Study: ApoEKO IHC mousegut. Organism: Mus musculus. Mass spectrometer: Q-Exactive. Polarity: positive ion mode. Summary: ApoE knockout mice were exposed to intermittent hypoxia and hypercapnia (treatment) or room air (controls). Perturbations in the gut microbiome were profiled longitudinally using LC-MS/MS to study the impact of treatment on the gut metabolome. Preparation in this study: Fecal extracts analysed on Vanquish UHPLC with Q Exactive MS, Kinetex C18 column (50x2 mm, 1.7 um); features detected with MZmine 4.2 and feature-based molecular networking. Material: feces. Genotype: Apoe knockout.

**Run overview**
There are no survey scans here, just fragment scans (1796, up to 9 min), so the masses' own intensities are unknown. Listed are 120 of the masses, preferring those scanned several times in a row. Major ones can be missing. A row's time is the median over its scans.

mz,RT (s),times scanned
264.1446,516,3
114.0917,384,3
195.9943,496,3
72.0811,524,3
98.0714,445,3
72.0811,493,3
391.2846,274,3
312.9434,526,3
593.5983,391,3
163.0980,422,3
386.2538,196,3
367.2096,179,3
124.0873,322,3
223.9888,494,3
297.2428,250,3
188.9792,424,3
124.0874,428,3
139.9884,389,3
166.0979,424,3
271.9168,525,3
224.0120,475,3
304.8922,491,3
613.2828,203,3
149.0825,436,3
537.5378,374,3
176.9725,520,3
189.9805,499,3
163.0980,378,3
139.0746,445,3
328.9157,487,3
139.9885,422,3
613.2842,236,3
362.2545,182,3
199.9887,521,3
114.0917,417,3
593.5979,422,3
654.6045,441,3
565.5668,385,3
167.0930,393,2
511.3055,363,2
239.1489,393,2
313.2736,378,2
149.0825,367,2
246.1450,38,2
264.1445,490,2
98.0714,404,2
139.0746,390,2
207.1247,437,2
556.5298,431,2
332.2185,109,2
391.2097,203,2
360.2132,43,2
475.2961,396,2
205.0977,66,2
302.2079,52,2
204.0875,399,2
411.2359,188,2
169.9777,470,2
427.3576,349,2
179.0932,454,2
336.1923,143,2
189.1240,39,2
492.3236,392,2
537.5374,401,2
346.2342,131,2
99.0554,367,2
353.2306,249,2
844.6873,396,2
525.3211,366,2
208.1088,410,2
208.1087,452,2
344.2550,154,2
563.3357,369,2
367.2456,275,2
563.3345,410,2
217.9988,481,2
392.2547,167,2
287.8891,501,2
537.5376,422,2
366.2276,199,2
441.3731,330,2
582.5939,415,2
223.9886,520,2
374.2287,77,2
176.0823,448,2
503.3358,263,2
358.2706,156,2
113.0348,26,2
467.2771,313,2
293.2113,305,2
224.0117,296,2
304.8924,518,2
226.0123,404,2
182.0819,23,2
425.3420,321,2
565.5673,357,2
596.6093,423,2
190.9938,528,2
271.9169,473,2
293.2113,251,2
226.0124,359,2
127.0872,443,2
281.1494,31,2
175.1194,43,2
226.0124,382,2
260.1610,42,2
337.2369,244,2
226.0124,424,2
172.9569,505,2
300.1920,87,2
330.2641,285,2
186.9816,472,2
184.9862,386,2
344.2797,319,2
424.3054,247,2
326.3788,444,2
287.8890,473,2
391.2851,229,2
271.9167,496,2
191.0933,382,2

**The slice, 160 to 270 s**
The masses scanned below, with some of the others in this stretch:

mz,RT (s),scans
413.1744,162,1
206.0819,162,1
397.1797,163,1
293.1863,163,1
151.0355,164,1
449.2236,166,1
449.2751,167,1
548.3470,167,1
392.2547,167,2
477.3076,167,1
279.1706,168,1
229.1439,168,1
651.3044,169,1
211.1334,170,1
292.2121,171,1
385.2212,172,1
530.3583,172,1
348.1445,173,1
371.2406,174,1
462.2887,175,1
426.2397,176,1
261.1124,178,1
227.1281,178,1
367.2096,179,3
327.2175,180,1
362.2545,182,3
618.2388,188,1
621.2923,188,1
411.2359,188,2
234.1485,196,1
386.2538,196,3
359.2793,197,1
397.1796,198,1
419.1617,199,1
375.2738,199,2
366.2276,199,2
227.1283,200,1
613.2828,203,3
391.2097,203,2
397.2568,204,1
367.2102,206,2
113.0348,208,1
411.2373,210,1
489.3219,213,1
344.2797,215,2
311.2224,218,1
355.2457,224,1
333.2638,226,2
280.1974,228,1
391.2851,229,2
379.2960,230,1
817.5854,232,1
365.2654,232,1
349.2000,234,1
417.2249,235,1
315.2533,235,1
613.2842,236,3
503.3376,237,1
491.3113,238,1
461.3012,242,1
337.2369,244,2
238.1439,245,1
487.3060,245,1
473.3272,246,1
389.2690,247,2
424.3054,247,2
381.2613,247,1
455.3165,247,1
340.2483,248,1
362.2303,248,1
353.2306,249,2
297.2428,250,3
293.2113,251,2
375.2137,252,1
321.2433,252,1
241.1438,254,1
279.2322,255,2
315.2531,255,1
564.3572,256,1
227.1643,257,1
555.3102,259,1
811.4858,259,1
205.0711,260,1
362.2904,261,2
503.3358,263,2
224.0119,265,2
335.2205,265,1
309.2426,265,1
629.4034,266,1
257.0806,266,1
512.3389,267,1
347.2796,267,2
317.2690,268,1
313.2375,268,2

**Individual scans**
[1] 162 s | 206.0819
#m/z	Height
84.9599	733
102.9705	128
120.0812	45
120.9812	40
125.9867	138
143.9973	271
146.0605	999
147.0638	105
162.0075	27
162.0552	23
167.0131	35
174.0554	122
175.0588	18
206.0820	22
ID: Likely calcium adduct ion: CaC5H16N3O3+. Confidence 0.82.

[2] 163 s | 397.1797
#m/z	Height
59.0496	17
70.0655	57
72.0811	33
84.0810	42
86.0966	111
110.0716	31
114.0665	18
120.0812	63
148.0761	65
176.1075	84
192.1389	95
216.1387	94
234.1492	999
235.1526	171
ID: Best ion formula, uncertain: C19H29N2O5S+. This scan alone may not settle the call. Confidence 0.79.
Peak formulas, by exact mass:
  70.0655 C4H8N+
  84.0810 C5H10N+
  86.0966 C5H12N+
  120.0812 C8H10N+
  148.0761 C9H10NO+
  176.1075 C11H14NO+
  192.1389 C12H18NO+
  216.1387 C14H18NO+
  234.1492 C14H20NO2+

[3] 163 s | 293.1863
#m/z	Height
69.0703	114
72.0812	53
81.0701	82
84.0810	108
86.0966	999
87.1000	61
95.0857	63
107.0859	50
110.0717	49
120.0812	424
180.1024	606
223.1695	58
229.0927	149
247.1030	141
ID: Tentatively COC(=O)C(Cc1ccccc1)NC(=O)C(N)CC(C)C or a related isomer (C16H24N2O3, [M+H]+). Confidence 0.62.
Peak formulas, by exact mass:
  69.0703 C5H9+
  72.0812 C4H10N+
  81.0701 C6H9+
  84.0810 C5H10N+
  86.0966 C5H12N+
  95.0857 C7H11+
  107.0859 C8H11+
  120.0812 C8H10N+
  180.1024 C10H14NO2+
  223.1695 C14H23O2+

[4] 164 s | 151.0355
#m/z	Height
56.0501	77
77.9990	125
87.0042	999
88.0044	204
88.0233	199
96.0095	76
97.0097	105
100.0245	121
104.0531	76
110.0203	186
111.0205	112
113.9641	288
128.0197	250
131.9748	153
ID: Likely magnesium adduct ion: MgC5H7N2O2+. Confidence 0.64.

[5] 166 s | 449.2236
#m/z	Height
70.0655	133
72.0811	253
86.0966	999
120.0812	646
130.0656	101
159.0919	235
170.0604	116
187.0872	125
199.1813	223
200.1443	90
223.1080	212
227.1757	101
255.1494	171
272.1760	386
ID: Tentatively CSCCC(NC(=O)C(Cc1c[nH]c2ccccc12)NC(=O)C(N)CC(C)C)C(=O)O or a related isomer (C22H32N4O4S, [M+H]+). Confidence 0.52.
Peak formulas, by exact mass:
  70.0655 C4H8N+
  72.0811 C4H10N+
  86.0966 C5H12N+
  120.0812 C8H10N+
  130.0656 C9H8N+
  159.0919 C10H11N2+
  187.0872 C11H11N2O+
  199.1813 C11H23N2O+
  200.1443 C14H18N+
  223.1080 C11H15N2O3+
  227.1757 C12H23N2O2+
  272.1760 C16H22N3O+

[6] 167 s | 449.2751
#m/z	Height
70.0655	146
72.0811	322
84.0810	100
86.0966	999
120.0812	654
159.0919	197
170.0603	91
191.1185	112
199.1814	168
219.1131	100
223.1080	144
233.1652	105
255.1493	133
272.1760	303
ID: Ion C23H37N4O5+, likely [M+H]+ of C23H36N4O5; structure open. Confidence 0.85.
Peak formulas, by exact mass:
  70.0655 C4H8N+
  72.0811 C4H10N+
  84.0810 C5H10N+
  86.0966 C5H12N+
  120.0812 C8H10N+
  159.0919 C10H11N2+
  170.0603 C11H8NO+
  191.1185 C11H15N2O+
  199.1814 C11H23N2O+
  219.1131 C12H15N2O2+
  223.1080 C11H15N2O3+
  233.1652 C14H21N2O+
  255.1493 C16H19N2O+
  272.1760 C16H22N3O+

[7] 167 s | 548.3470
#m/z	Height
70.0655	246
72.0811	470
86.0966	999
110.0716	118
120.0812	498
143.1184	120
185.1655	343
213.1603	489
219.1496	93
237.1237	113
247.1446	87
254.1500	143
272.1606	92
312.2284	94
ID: Ion C28H46N5O6+, likely [M+H]+ of C28H45N5O6; structure open. Confidence 0.85.
Peak formulas, by exact mass:
  70.0655 C4H8N+
  72.0811 C4H10N+
  86.0966 C5H12N+
  110.0716 C5H8N3+
  120.0812 C8H10N+
  143.1184 C7H15N2O+
  185.1655 C10H21N2O+
  213.1603 C11H21N2O2+
  219.1496 C13H19N2O+
  237.1237 C12H17N2O3+
  247.1446 C14H19N2O2+
  254.1500 C12H20N3O3+
  272.1606 C12H22N3O4+
  312.2284 C16H30N3O3+

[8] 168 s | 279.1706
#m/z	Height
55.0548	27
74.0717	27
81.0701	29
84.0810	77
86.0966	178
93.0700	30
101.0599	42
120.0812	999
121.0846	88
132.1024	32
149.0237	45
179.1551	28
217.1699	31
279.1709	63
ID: Tentatively H-Leu-Phe-OH, CC(C)CC(N)C(=O)NC(Cc1ccccc1)C(=O)O or a related isomer (C15H22N2O3, [M+H]+). Confidence 0.65.
Ranked candidates for C15H22N2O3 [M+H]+:
  0.30 H-Leu-Phe-OH, CC(C)CC(N)C(=O)NC(Cc1ccccc1)C(=O)O
  0.11 Phenylalanylisoleucine, CCC(C)C(NC(=O)C(N)Cc1ccccc1)C(=O)O
  0.08 H-Ile-Phe, CCC(C)C(N)C(=O)NC(Cc1ccccc1)C(=O)O
  0.03 H-Phe-Leu-OH, CC(C)CC(NC(=O)C(N)Cc1ccccc1)C(=O)O
  0.48 none of these
Peak formulas, by exact mass:
  84.0810 C5H10N+
  86.0966 C5H12N+
  101.0599 C5H9O2+
  120.0812 C8H10N+
  149.0237 C8H5O3+
  279.1709 precursor

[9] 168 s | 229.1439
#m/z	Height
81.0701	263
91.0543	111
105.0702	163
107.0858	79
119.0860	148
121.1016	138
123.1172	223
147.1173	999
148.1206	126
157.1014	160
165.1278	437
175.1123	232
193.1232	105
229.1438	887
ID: C12H20O4, [M+H]+: FA 12:2;O2 or an isomer (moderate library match).
Peak formulas, by exact mass:
  81.0701 C6H9+
  91.0543 C7H7+
  105.0702 C8H9+
  107.0858 C8H11+
  119.0860 C9H11+
  121.1016 C9H13+
  123.1172 C9H15+
  147.1173 C11H15+
  157.1014 C12H13+
  165.1278 C11H17O+
  175.1123 C12H15O+
  193.1232 C12H17O2+
  229.1438 precursor

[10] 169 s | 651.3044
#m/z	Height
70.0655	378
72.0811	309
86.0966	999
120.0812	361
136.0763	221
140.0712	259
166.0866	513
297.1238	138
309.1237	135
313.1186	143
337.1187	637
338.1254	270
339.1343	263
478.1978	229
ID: Ion C34H43N4O9+, likely [M+H]+ of C34H42N4O9; structure open. Confidence 0.83.
Peak formulas, by exact mass:
  70.0655 C4H8N+
  72.0811 C4H10N+
  86.0966 C5H12N+
  120.0812 C8H10N+
  136.0763 C8H10NO+
  140.0712 C7H10NO2+
  166.0866 C9H12NO2+
  297.1238 C17H17N2O3+
  309.1237 C18H17N2O3+
  313.1186 C17H17N2O4+
  337.1187 C19H17N2O4+
  338.1254 C16H20NO7+
  339.1343 C19H19N2O4+
  478.1978 C26H28N3O6+

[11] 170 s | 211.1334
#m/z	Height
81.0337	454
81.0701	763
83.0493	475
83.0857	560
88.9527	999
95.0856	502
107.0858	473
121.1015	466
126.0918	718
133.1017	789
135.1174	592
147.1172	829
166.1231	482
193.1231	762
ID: Appears at about the same time as scan 9, and the two masses fit one molecule, C12H20O4, as [M+H]+ there and [M+H-H2O]+ here. Without that clue: Precursor loses H2O to 193.1231, CH2O2 + H2O to 147.1172. By mass alone: 166.1231 C10H16NO+, 147.1172 C11H15+, 135.1174 C10H15+, 133.1017 C10H13+, 121.1015 C9H13+, 107.0858 C8H11+, 95.0856 C7H11+, 83.0857 C6H11+, 83.0493 C5H7O+, 81.0701 C6H9+, 81.0337 C5H5O+. No confident formula. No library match.

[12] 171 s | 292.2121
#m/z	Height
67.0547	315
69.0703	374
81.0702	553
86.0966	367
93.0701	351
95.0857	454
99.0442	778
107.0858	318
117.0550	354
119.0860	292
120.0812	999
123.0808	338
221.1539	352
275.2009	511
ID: The ion is C14H30NO5+. This scan alone may not settle the call. Confidence 0.98.
Peak formulas, by exact mass:
  67.0547 C5H7+
  69.0703 C5H9+
  81.0702 C6H9+
  93.0701 C7H9+
  95.0857 C7H11+
  99.0442 C5H7O2+
  107.0858 C8H11+
  117.0550 C5H9O3+
  119.0860 C9H11+
  123.0808 C8H11O+
  221.1539 C14H21O2+

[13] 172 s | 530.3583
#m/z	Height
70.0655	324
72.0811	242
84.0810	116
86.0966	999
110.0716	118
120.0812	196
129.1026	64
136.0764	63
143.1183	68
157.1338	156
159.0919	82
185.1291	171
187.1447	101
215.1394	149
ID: By mass alone: 159.0919 C10H11N2+, 157.1338 C8H17N2O+, 143.1183 C7H15N2O+, 136.0764 C8H10NO+, 129.1026 C6H13N2O+, 120.0812 C8H10N+, 110.0716 C5H8N3+, 86.0966 C5H12N+, 84.0810 C5H10N+, 72.0811 C4H10N+, 70.0655 C4H8N+. Commonly read as 120.0812 (phenylalanine immonium), 86.0966 (leucine or isoleucine immonium), 70.0655 (proline immonium), though other structures fit. Ranked ion formulas (unconfirmed): C30H48N3O5+ 0.09. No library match.

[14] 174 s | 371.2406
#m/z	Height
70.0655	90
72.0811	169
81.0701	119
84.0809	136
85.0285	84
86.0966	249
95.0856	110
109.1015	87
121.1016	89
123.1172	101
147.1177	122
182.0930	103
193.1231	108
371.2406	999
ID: Best ion formula, uncertain: C16H31N6O4+. The call may need more than this one scan. Confidence 0.56.
Peak formulas, by exact mass:
  70.0655 C4H8N+
  72.0811 C4H10N+
  81.0701 C6H9+
  84.0809 C5H10N+
  85.0285 C4H5O2+
  86.0966 C5H12N+
  95.0856 C7H11+
  109.1015 C8H13+
  121.1016 C9H13+
  123.1172 C9H15+
  147.1177 C11H15+
  182.0930 C8H12N3O2+
  193.1231 C12H17O2+
  371.2406 precursor

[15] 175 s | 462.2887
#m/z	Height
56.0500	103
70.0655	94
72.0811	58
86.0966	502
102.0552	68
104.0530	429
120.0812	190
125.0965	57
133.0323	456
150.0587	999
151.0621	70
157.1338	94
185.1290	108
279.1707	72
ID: Best ion formula, uncertain: C23H44NO6S+. This scan alone may not settle the call. Confidence 0.70.
Peak formulas, by exact mass:
  56.0500 C3H6N+
  70.0655 C4H8N+
  72.0811 C4H10N+
  86.0966 C5H12N+
  102.0552 C4H8NO2+
  104.0530 C4H10NS+
  120.0812 C8H10N+
  125.0965 C8H13O+
  133.0323 C5H9O2S+
  150.0587 C5H12NO2S+

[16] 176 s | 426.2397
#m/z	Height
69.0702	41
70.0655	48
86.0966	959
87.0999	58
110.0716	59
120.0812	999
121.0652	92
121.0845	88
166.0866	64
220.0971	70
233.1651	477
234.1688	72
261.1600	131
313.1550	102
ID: Ion C24H32N3O4+, likely [M+H]+ of C24H31N3O4; structure open. Confidence 0.96.
Ranked candidates for C24H31N3O4 [M+H]+:
  0.25 Phe-Leu-Phe, CC(C)CC(NC(=O)C(N)Cc1ccccc1)C(=O)NC(Cc1ccccc1)C(=O)O
  0.14 Leu-Phe-Phe, CC(C)CC(N)C(=O)NC(Cc1ccccc1)C(=O)NC(Cc1ccccc1)C(=O)O
  0.04 Phe-Phe-Leu, CC(C)CC(NC(=O)C(Cc1ccccc1)NC(=O)C(N)Cc1ccccc1)C(=O)O
  0.03 Phe-Ile-Phe, CCC(C)C(NC(=O)C(N)Cc1ccccc1)C(=O)NC(Cc1ccccc1)C(=O)O
  0.54 none of these
Peak formulas, by exact mass:
  69.0702 C5H9+
  70.0655 C4H8N+
  86.0966 C5H12N+
  110.0716 C5H8N3+
  120.0812 C8H10N+
  121.0652 C8H9O+
  166.0866 C9H12NO2+
  220.0971 C12H14NO3+
  233.1651 C14H21N2O+
  261.1600 C15H21N2O2+
  313.1550 C18H21N2O3+

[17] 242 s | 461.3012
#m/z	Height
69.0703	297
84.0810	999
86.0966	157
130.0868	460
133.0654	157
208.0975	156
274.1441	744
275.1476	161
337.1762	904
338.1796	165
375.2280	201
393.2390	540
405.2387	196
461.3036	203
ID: Ion C26H41N2O5+, likely [M+H]+ of C26H40N2O5; structure open. Confidence 0.88.
Peak formulas, by exact mass:
  69.0703 C5H9+
  84.0810 C5H10N+
  86.0966 C5H12N+
  130.0868 C6H12NO2+
  133.0654 C9H9O+
  208.0975 C11H14NO3+
  274.1441 C16H20NO3+
  337.1762 C17H25N2O5+
  375.2280 C21H31N2O4+
  393.2390 C21H33N2O5+
  405.2387 C22H33N2O5+
  461.3036 precursor

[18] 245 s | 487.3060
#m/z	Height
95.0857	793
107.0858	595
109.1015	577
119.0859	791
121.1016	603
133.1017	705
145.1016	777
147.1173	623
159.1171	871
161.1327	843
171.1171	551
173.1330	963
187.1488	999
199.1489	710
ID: By mass alone: 173.1330 C13H17+, 171.1171 C13H15+, 161.1327 C12H17+, 159.1171 C12H15+, 147.1173 C11H15+, 145.1016 C11H13+, 133.1017 C10H13+, 121.1016 C9H13+, 119.0859 C9H11+, 109.1015 C8H13+, 107.0858 C8H11+, 95.0857 C7H11+. No confident formula. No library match.

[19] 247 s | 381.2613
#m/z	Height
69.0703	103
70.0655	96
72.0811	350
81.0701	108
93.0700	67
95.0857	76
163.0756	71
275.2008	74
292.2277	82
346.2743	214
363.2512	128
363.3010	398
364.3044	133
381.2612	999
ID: Precursor loses H2O to 363.2512. By mass alone: 95.0857 C7H11+, 93.0700 C7H9+, 81.0701 C6H9+, 72.0811 C4H10N+, 70.0655 C4H8N+, 69.0703 C5H9+. Commonly read as 70.0655 (proline immonium), though other structures fit. No confident formula. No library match.

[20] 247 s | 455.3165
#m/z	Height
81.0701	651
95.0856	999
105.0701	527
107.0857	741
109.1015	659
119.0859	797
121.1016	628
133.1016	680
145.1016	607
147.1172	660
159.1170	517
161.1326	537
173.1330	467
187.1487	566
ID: By mass alone: 173.1330 C13H17+, 161.1326 C12H17+, 159.1170 C12H15+, 147.1172 C11H15+, 145.1016 C11H13+, 133.1016 C10H13+, 121.1016 C9H13+, 119.0859 C9H11+, 109.1015 C8H13+, 107.0857 C8H11+, 105.0701 C8H9+, 95.0856 C7H11+, 81.0701 C6H9+. No confident formula. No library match.

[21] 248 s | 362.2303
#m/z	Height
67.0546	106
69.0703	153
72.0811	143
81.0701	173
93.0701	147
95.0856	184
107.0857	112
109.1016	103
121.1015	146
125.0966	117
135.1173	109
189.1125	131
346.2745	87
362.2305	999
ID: Ion C19H33NNaO4+, likely [M+Na]+ of C19H33NO4; structure open. This ion alone may not settle the call. Confidence 0.84.
Peak formulas, by exact mass:
  67.0546 C5H7+
  69.0703 C5H9+
  72.0811 C4H10N+
  81.0701 C6H9+
  93.0701 C7H9+
  95.0856 C7H11+
  107.0857 C8H11+
  109.1016 C8H13+
  121.1015 C9H13+
  125.0966 C8H13O+
  135.1173 C10H15+
  189.1125 C9H17O4+
  362.2305 precursor

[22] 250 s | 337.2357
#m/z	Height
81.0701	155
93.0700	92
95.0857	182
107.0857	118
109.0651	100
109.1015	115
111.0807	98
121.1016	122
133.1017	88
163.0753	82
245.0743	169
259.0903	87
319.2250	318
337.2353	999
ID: Best ion formula, uncertain: C18H34NaO4+. The call may need more than this one scan. Confidence 0.62.
Peak formulas, by exact mass:
  81.0701 C6H9+
  93.0700 C7H9+
  95.0857 C7H11+
  107.0857 C8H11+
  109.0651 C7H9O+
  109.1015 C8H13+
  111.0807 C7H11O+
  121.1016 C9H13+
  133.1017 C10H13+
  319.2250 C18H32NaO3+
  337.2353 precursor

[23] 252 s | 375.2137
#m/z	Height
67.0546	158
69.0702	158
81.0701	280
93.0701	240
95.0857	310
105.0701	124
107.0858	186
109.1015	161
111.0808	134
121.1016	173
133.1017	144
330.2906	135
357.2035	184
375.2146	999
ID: Precursor loses H2O to 357.2035. Ranked ion formulas (unconfirmed): C17H31N2O7+ 0.82. If right, neutral C17H30N2O7, [M+H]+. Under C17H31N2O7+: peaks explained: 357.2035 C17H29N2O6+, 133.1017 C10H13+, 121.1016 C9H13+, 111.0808 C7H11O+, 109.1015 C8H13+, 107.0858 C8H11+, 105.0701 C8H9+, 95.0857 C7H11+, 93.0701 C7H9+, 81.0701 C6H9+, 69.0702 C5H9+, 67.0546 C5H7+. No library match.

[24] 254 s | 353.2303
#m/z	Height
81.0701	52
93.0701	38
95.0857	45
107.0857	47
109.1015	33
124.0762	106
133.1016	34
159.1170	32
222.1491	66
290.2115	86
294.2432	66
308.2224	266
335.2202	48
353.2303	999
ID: Best ion formula, uncertain: C18H34NaO5+. This scan alone may not settle the call.

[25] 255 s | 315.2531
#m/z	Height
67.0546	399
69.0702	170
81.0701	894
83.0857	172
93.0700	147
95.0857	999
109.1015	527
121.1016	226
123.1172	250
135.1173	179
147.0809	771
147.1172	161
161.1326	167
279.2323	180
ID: Ion C18H35O4+, likely [M+H]+ of C18H34O4; structure open. This scan alone may not settle the call. Confidence 0.74.
Peak formulas, by exact mass:
  67.0546 C5H7+
  69.0702 C5H9+
  81.0701 C6H9+
  83.0857 C6H11+
  93.0700 C7H9+
  95.0857 C7H11+
  109.1015 C8H13+
  121.1016 C9H13+
  123.1172 C9H15+
  135.1173 C10H15+
  147.0809 C10H11O+
  147.1172 C11H15+
  161.1326 C12H17+
  279.2323 C18H31O2+

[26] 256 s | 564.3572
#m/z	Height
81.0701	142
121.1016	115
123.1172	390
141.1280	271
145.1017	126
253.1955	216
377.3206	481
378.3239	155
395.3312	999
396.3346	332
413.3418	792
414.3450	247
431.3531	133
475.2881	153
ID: Ion C28H54NO8S+, likely [M+NH4]+ of C28H50O8S; structure open.

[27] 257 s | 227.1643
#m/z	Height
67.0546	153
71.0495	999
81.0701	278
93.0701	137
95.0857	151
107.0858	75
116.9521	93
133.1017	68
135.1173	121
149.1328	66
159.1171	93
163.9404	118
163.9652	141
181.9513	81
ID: Tentatively the lipid FA 12:2;O methyl ester (C13H22O3, [M+H]+). Confidence 0.58.
Peak formulas, by exact mass:
  67.0546 C5H7+
  71.0495 C4H7O+
  81.0701 C6H9+
  93.0701 C7H9+
  95.0857 C7H11+
  107.0858 C8H11+
  133.1017 C10H13+
  135.1173 C10H15+
  149.1328 C11H17+
  159.1171 C12H15+

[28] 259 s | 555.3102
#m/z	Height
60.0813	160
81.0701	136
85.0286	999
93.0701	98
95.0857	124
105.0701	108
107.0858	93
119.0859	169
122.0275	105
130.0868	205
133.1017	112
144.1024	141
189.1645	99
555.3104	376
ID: Ranked ion formulas (unconfirmed): C28H47N2O7S+ 0.61. Under C28H47N2O7S+: peaks explained: 189.1645 C14H21+, 144.1024 C7H14NO2+, 133.1017 C10H13+, 130.0868 C6H12NO2+, 122.0275 C3H8NO2S+, 119.0859 C9H11+, 107.0858 C8H11+, 105.0701 C8H9+, 95.0857 C7H11+, 93.0701 C7H9+, 85.0286 C4H5O2+, 81.0701 C6H9+, 60.0813 C3H10N+. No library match.

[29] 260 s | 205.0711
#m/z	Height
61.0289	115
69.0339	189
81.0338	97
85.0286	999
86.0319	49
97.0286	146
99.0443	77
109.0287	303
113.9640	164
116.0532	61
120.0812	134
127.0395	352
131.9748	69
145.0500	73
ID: Ranked ion formulas (unconfirmed): C8H13O6+ 0.67. Under C8H13O6+: peaks explained: 145.0500 C6H9O4+, 127.0395 C6H7O3+, 109.0287 C6H5O2+, 99.0443 C5H7O2+, 97.0286 C5H5O2+, 85.0286 C4H5O2+, 81.0338 C5H5O+, 69.0339 C4H5O+, 61.0289 C2H5O2+. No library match.

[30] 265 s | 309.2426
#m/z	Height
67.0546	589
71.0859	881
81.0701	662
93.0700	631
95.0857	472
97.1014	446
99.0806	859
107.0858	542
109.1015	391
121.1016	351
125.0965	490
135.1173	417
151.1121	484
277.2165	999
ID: Tentatively the lipid FA 18:3;O methyl ester (C19H32O3, [M+H]+). Confidence 0.62.
Peak formulas, by exact mass:
  67.0546 C5H7+
  71.0859 C5H11+
  81.0701 C6H9+
  93.0700 C7H9+
  95.0857 C7H11+
  97.1014 C7H13+
  99.0806 C6H11O+
  107.0858 C8H11+
  109.1015 C8H13+
  121.1016 C9H13+
  125.0965 C8H13O+
  135.1173 C10H15+
  151.1121 C10H15O+
  277.2165 C18H29O2+

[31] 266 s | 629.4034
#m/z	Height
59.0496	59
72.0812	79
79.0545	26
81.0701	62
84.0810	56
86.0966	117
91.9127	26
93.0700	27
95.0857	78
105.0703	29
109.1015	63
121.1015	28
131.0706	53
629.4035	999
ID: By mass alone: 131.0706 C6H11O3+, 121.1015 C9H13+, 109.1015 C8H13+, 105.0703 C8H9+, 95.0857 C7H11+, 93.0700 C7H9+, 86.0966 C5H12N+, 84.0810 C5H10N+, 81.0701 C6H9+, 79.0545 C6H7+, 72.0812 C4H10N+, 59.0496 C3H7O+. Commonly read as 84.0810 (lysine or pipecolate immonium), though other structures fit. No confident formula. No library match.

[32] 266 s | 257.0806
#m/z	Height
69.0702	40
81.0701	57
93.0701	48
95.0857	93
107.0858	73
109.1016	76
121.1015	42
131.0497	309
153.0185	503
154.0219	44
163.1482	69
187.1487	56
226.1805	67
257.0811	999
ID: [M+H]+ of C15H12O4; best candidate, uncertain: Pinocembrin, O=C1CC(c2ccccc2)Oc2cc(O)cc(O)c21. Confidence 0.66.
Ranked candidates for C15H12O4 [M+H]+:
  0.66 Pinocembrin, O=C1CC(c2ccccc2)Oc2cc(O)cc(O)c21
  0.07 Pinocembrin chalcone, O=C(C=Cc1ccccc1)c1c(O)cc(O)cc1O
  0.27 none of these
Peak formulas, by exact mass:
  93.0701 C7H9+
  131.0497 C9H7O+
  153.0185 C7H5O4+
  257.0811 precursor

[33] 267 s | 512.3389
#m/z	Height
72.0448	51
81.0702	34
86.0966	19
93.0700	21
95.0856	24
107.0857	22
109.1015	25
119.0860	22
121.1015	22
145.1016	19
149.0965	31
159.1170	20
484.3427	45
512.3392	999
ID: Ranked ion formulas (unconfirmed): C31H46NO5+ 0.82. Under C31H46NO5+: fragment formulas: 484.3427 C30H46NO4+, 159.1170 C12H15+, 149.0965 C10H13O+, 145.1016 C11H13+, 121.1015 C9H13+, 119.0860 C9H11+, 109.1015 C8H13+, 107.0857 C8H11+, 95.0856 C7H11+, 93.0700 C7H9+, 86.0966 C5H12N+, 81.0702 C6H9+, 72.0448 C3H6NO+. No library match.

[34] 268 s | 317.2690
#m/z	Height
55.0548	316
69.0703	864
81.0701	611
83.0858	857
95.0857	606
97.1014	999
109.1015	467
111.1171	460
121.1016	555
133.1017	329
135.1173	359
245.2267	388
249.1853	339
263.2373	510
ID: [M+H]+ of C18H36O4; probably 9,10-Dihydroxystearic acid, CCCCCCCCC(O)C(O)CCCCCCCC(=O)O or a near isomer. Confidence 0.84. Class: Fatty Acyls.
Peak formulas, by exact mass:
  55.0548 C4H7+
  69.0703 C5H9+
  81.0701 C6H9+
  83.0858 C6H11+
  95.0857 C7H11+
  97.1014 C7H13+
  109.1015 C8H13+
  111.1171 C8H15+
  121.1016 C9H13+
  133.1017 C10H13+
  135.1173 C10H15+
  245.2267 C18H29+
  263.2373 C18H31O+

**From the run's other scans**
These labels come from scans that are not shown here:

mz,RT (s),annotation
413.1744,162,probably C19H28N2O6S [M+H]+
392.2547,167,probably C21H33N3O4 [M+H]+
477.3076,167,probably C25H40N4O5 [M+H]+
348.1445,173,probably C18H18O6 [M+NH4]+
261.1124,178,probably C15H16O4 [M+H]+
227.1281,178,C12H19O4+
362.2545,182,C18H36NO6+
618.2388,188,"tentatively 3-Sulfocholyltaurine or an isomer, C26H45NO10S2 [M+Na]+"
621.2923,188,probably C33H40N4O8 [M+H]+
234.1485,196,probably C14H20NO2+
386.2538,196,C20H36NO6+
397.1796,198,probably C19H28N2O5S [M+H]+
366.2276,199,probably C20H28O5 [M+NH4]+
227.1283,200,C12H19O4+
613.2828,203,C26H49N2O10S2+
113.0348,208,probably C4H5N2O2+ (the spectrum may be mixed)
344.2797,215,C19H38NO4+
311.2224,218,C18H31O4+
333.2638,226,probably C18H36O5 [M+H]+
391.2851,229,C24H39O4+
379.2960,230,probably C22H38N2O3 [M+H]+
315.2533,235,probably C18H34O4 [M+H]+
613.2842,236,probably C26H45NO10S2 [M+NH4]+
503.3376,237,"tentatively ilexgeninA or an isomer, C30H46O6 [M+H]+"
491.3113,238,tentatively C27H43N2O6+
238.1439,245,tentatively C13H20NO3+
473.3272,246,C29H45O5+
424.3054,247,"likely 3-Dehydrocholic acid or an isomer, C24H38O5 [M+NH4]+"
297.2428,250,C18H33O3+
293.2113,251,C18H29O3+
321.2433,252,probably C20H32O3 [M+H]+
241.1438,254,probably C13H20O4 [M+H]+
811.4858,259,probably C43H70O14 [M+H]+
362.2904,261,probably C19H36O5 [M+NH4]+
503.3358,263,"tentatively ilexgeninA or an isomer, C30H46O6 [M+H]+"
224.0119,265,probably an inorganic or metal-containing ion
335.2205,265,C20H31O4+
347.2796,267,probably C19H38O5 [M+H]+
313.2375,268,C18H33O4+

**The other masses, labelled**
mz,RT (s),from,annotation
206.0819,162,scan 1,probably a calcium adduct ion
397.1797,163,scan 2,tentatively C19H29N2O5S+
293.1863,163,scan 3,"tentatively COC(=O)C(Cc1ccccc1)NC(=O)C(N)CC(C)C or an isomer, C16H24N2O3 [M+H]+"
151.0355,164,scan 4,probably a magnesium adduct ion
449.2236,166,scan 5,"tentatively CSCCC(NC(=O)C(Cc1c[nH]c2ccccc12)NC(=O)C(N)CC(C)C)C(=O)O or an isomer, C22H32N4O4S [M+H]+"
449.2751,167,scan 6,probably C23H36N4O5 [M+H]+
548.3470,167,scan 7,probably C28H45N5O6 [M+H]+
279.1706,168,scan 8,"tentatively H-Leu-Phe-OH or an isomer, C15H22N2O3 [M+H]+"
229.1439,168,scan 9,"tentatively FA 12:2;O2 or an isomer, C12H20O4 [M+H]+"
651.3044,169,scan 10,probably C34H42N4O9 [M+H]+
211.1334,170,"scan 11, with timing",probably [M+H-H2O]+ of the molecule that gives 229.1439 (tentatively FA 12:2;O2 or an isomer)
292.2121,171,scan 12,probably C14H30NO5+
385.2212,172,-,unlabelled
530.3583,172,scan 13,unlabelled
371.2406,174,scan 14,tentatively C16H31N6O4+
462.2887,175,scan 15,tentatively C23H44NO6S+
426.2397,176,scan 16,probably C24H31N3O4 [M+H]+
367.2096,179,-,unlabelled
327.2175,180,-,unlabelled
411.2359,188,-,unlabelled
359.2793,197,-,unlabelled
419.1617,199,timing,probably [M+Na]+ of the molecule that gives 397.1796 (C19H28N2O5S)
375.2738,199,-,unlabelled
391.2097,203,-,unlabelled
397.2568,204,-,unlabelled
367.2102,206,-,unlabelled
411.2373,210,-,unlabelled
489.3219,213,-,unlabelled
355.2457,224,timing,probably [M+Na]+ of the molecule that gives 333.2638 (C18H36O5)
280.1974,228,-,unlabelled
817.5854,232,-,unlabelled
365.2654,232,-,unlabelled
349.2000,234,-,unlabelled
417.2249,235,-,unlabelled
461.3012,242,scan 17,probably C26H40N2O5 [M+H]+
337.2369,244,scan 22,tentatively C18H34NaO4+
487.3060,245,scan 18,unlabelled
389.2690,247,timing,probably [M+H-H2O]+ of the molecule that gives 424.3054 (likely 3-Dehydrocholic acid or an isomer)
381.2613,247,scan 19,unlabelled
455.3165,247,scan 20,unlabelled
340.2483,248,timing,probably [M+H]+ of the molecule that gives 362.2303 (C19H33NO4)
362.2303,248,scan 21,probably C19H33NO4 [M+Na]+
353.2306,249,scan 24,tentatively C18H34NaO5+
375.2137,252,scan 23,unlabelled
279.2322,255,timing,probably [M+H-2H2O]+ of the molecule that gives 315.2531 (C18H34O4)
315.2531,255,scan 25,probably C18H34O4 [M+H]+
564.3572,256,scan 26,probably C28H50O8S [M+NH4]+
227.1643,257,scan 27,"tentatively FA 12:2;O methyl ester, C13H22O3 [M+H]+"
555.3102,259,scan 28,unlabelled
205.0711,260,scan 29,unlabelled
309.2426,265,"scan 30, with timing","tentatively FA 18:3;O methyl ester, C19H32O3 [M+H]+, though it may just be [M+H-2H2O]+ of the molecule that gives 362.2904 (C19H36O5)"
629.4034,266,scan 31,unlabelled
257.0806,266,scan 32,"tentatively Pinocembrin, C15H12O4 [M+H]+"
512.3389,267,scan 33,unlabelled
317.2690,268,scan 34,"likely 9,10-Dihydroxystearic acid or an isomer, C18H36O4 [M+H]+"

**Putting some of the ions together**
- At 168 s, 2 masses probably come from one molecule, tentatively FA 12:2;O2 or an isomer (C12H20O4): 229.1439 [M+H]+ and 211.1334 [M+H-H2O]+.
- At 198 s, 2 masses probably come from one molecule, C19H28N2O5S: 397.1796 [M+H]+ and 419.1617 [M+Na]+.
- At 226 s, 2 masses probably come from one molecule, C18H36O5: 333.2638 [M+H]+ and 355.2457 [M+Na]+.
- At 247 s, 2 masses probably come from one molecule, likely 3-Dehydrocholic acid or an isomer (C24H38O5): 424.3054 [M+NH4]+ and 389.2690 [M+H-H2O]+.
- At 248 s, 2 masses probably come from one molecule, C19H33NO4: 362.2303 [M+Na]+ and 340.2483 [M+H]+.
- At 255 s, 2 masses probably come from one molecule, C18H34O4: 315.2531 [M+H]+ and 279.2322 [M+H-2H2O]+.